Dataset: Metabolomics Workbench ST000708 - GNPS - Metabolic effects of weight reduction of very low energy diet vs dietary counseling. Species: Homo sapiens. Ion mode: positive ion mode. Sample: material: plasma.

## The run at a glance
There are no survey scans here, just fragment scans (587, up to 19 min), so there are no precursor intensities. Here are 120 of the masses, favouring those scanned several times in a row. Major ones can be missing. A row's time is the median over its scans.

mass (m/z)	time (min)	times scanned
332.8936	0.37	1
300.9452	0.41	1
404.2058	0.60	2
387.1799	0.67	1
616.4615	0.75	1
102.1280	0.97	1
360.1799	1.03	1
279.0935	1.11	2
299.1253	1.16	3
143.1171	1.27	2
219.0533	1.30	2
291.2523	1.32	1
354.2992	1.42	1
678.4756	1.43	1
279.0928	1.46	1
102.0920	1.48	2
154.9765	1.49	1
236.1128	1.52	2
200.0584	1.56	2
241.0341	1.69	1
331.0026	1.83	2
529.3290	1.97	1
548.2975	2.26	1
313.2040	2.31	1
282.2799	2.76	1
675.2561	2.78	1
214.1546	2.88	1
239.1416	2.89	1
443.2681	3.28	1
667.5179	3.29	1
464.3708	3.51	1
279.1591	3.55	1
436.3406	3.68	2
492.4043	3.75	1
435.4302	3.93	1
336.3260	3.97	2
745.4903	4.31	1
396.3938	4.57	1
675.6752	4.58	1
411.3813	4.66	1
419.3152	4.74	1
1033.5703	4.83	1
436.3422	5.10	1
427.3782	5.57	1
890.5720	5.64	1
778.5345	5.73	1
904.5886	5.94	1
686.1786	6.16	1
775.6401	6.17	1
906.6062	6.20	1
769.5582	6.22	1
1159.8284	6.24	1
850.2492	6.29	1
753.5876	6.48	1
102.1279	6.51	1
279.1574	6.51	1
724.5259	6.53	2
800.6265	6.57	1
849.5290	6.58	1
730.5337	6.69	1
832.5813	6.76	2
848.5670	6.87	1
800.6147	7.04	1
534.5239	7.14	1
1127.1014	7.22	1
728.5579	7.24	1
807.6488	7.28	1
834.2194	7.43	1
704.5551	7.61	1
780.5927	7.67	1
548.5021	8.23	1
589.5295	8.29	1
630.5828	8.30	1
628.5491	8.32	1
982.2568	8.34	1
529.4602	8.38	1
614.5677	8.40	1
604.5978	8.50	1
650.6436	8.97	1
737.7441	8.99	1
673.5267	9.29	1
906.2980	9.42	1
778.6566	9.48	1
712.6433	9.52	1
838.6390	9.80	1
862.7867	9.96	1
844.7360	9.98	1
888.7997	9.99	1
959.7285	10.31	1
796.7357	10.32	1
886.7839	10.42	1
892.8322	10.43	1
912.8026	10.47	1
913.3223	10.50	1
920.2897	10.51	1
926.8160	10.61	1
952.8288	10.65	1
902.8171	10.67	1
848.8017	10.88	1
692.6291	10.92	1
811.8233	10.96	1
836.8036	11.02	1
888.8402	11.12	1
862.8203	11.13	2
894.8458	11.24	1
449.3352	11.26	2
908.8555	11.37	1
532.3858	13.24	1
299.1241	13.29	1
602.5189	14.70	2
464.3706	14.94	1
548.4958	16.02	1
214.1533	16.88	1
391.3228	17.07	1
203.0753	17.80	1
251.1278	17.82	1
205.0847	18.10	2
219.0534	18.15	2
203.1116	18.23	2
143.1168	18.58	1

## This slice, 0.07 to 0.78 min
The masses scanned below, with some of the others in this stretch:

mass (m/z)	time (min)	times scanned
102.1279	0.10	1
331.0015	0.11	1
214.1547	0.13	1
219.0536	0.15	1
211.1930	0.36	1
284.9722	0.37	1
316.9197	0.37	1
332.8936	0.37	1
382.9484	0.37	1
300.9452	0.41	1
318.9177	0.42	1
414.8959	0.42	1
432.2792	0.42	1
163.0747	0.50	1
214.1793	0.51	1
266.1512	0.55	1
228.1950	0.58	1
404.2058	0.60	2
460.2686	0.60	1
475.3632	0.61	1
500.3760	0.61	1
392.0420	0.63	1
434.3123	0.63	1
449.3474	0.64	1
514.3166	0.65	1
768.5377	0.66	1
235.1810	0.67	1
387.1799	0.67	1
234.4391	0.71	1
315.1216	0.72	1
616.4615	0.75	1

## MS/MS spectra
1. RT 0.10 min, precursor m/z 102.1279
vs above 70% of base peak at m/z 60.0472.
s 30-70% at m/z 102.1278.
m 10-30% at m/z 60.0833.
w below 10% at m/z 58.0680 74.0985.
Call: Ion formula probably C6H16N+.

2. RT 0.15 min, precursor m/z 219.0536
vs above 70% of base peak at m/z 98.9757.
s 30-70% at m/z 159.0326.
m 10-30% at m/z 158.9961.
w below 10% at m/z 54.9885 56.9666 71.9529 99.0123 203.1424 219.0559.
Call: Reads as metal adduct ion. Confidence 0.60.

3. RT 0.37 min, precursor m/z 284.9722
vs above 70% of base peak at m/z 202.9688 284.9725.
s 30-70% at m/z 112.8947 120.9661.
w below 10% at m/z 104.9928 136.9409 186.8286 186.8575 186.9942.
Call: Reads as inorganic or metal-containing ion. Confidence 0.80.

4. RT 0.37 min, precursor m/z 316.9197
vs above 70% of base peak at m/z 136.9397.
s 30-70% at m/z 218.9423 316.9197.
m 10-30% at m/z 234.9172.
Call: Probably not a sample metabolite as such: salt cluster ion, C4H9O8PNaK2+. Confidence 0.97.

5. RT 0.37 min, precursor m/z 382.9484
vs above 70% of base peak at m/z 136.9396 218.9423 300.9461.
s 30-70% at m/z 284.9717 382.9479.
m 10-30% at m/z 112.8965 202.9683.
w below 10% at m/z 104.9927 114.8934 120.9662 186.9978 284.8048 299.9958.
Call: Reads as inorganic or metal-containing ion. Confidence 0.80.

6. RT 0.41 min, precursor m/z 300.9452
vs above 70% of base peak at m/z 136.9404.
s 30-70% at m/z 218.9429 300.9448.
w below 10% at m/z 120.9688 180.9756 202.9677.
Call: Reads as inorganic or metal-containing ion. Confidence 0.80.

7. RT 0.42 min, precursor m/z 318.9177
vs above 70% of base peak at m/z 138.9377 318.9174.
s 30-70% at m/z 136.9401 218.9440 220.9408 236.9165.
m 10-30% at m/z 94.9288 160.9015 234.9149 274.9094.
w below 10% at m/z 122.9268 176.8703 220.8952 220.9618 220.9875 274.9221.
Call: Reads as inorganic or metal-containing ion. Confidence 0.80.

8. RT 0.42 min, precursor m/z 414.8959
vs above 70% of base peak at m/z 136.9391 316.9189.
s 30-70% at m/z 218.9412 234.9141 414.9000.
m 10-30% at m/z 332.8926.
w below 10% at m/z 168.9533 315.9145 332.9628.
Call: Reads as inorganic or metal-containing ion. Confidence 0.80.

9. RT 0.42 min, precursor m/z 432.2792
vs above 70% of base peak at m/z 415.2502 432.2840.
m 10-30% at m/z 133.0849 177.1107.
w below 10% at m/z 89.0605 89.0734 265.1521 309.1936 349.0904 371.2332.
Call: Ion formula probably C18H42NO10+. This scan alone may not settle the call.

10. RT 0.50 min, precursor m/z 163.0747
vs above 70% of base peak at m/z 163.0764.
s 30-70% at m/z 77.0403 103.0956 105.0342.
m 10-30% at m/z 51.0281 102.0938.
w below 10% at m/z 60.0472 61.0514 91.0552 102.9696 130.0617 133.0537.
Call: Composition C10H11O2+; not identified further. This scan alone may not settle the call.

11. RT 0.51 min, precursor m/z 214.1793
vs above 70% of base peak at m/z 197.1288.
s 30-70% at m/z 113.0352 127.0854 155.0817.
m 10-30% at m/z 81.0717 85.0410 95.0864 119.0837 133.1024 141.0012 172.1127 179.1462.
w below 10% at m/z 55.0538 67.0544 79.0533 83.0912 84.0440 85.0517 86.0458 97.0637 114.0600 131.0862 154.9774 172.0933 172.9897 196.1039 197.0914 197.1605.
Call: Ion formula probably C12H24NO2+. Much of the strong signal is not assigned to this ion.

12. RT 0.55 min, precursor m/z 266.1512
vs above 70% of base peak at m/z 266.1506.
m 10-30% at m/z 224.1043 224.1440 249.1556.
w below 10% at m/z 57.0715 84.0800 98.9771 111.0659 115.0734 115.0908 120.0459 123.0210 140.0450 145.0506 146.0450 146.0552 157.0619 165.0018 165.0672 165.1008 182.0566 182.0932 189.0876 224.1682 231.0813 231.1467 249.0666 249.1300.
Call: Losses from the precursor: C3H6 to 224.1043. Fragments with one fitting formula: 140.0450 C5H6N3O2+, 84.0800 C5H10N+.

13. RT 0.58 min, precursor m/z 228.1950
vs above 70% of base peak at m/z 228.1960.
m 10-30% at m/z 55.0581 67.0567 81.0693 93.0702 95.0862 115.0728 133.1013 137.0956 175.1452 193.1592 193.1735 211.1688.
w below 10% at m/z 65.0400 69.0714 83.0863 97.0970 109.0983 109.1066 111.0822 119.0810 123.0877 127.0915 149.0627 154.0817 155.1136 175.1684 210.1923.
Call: Losses from the precursor: NH3 to 211.1688, H2O + NH3 to 193.1592. Fragments with one fitting formula: 95.0862 C7H11+, 83.0863 C6H11+, 81.0693 C6H9+.

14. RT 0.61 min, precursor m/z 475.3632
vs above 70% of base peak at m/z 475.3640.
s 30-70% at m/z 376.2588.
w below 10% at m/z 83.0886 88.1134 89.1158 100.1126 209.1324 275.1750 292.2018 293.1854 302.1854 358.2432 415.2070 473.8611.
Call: Fragments with one fitting formula: 100.1126 C6H14N+. Formula candidates: C27H47N4O3+ 0.15.

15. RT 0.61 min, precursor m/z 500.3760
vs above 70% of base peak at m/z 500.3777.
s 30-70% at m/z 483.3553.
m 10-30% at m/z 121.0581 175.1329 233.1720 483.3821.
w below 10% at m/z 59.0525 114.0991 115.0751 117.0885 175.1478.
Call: [M+NH4]+ of C24H50O9; a weak lead is PPG (8), CC(O)COC(C)COC(C)COC(C)COC(C)COC(C)COC(C)COC(C)CO or something close to it. Confidence 0.65. Class: Organooxygen compounds.
Possible structures for C24H50O9 [M+NH4]+ (probability): 0.19 PPG (8), CC(O)COC(C)COC(C)COC(C)COC(C)COC(C)COC(C)COC(C)CO; 0.07 CC(O)COC(C)COC(C)COC(C)COCC(C)OCC(C)OCC(C)OCC(C)O; 0.06 OCCCOCCCOCCCOCCCOCCCOCCCOCCCOCCCO; 0.68 something else
Peak formulas, by exact mass: 115.0751 = C6H11O2+; 175.1329 = C9H19O3+; 175.1478 = C13H19+; 483.3553 = C24H51O9+; 500.3777 = C24H54NO9+ precursor

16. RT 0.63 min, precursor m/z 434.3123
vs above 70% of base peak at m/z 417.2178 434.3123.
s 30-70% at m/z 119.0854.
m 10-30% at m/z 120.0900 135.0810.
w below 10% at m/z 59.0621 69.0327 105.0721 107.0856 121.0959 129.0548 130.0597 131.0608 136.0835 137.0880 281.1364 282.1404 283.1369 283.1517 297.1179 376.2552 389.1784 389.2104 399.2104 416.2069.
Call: Fragments with one fitting formula: 135.0810 C9H11O+, 119.0854 C9H11+.

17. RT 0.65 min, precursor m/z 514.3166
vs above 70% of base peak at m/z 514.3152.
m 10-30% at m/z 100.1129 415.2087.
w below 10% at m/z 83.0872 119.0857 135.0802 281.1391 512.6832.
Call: Fragments with one fitting formula: 119.0857 C9H11+, 100.1129 C6H14N+. Formula candidates: C30H44NO6+ 0.45.

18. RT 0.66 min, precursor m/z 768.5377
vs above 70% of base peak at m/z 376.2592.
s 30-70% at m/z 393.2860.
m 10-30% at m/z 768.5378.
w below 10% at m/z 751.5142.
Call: Ion formula probably C42H70N7O6+. Another ion of the same compound would help confirm this. Confidence 0.72.
Peak formulas, by exact mass: 376.2592 = C21H34N3O3+; 393.2860 = C21H37N4O3+; 751.5142 = C42H67N6O6+; 768.5378 = C42H70N7O6+ precursor

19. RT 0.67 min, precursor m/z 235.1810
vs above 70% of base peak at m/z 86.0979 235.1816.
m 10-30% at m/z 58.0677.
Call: Ion formula probably C14H23N2O+. This scan alone may not settle the call.

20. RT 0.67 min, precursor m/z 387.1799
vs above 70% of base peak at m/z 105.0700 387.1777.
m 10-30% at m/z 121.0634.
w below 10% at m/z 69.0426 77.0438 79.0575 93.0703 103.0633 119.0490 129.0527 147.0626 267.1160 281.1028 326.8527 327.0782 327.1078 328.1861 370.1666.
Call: Ion formula probably C22H27O6+. This scan alone may not settle the call. Confidence 0.71.
Possible structures for C22H26O6 [M+H]+ (probability): 0.24 Cc1ccc(C2OC3COC(c4ccc(C)cc4)OC3C(C(O)CO)O2)cc1; 0.04 Cc1cccc(C2OC3COC(c4cccc(C)c4)OC3C(C(O)CO)O2)c1; 0.04 Cc1ccccc1C1OC2COC(c3ccccc3C)OC2C(C(O)CO)O1; 0.03 Cc1ccc(C2OC3COC(c4ccccc4C)OC3C(C(O)CO)O2)cc1; 0.65 something else
Peak formulas, by exact mass: 105.0700 = C8H9+; 267.1160 = C21H15+; 387.1777 = C22H27O6+ precursor

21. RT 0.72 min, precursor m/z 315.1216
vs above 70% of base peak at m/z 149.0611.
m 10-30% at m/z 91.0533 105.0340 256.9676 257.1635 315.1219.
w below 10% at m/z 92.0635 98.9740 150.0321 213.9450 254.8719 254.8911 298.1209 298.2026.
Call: Ion formula probably C18H19O5+. This scan alone may not settle the call.

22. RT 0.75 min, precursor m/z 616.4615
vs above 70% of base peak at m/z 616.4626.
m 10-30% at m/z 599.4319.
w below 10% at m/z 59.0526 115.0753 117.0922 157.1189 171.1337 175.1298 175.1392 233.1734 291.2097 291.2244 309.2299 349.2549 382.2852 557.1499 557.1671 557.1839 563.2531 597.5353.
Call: Composition C30H66NO11+; not identified further. This scan alone may not settle the call.

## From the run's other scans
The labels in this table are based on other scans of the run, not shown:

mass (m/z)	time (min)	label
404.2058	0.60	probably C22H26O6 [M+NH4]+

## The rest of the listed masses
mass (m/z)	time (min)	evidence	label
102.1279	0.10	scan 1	tentatively C6H16N+
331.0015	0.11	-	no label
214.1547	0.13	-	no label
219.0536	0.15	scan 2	probably a metal adduct ion
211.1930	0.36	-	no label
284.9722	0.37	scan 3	probably an inorganic or metal-containing ion
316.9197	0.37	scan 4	probably a salt cluster ion
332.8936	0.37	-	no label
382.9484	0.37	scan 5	probably an inorganic or metal-containing ion
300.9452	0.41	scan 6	probably an inorganic or metal-containing ion
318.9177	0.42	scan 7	probably an inorganic or metal-containing ion
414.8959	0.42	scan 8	probably an inorganic or metal-containing ion
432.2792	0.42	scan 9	tentatively C18H42NO10+
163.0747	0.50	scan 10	probably C10H11O2+
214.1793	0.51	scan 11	tentatively C12H24NO2+ (the spectrum may be mixed)
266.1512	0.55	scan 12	no label
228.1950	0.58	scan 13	no label
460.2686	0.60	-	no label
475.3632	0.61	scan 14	no label
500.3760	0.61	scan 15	tentatively PPG (8) or an isomer, C24H50O9 [M+NH4]+, usually a lab contaminant
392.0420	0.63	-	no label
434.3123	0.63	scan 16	no label
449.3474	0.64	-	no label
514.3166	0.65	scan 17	no label
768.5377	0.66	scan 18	tentatively C42H70N7O6+
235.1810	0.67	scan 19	tentatively C14H23N2O+
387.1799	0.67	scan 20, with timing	probably [M+H]+ of the molecule that gives 404.2058 (C22H26O6)
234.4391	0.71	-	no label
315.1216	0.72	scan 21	tentatively C18H19O5+
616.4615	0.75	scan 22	probably C30H66NO11+

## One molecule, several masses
- At 0.60 min, 2 masses probably come from one molecule, C22H26O6: 404.2058 [M+NH4]+ and 387.1799 [M+H]+.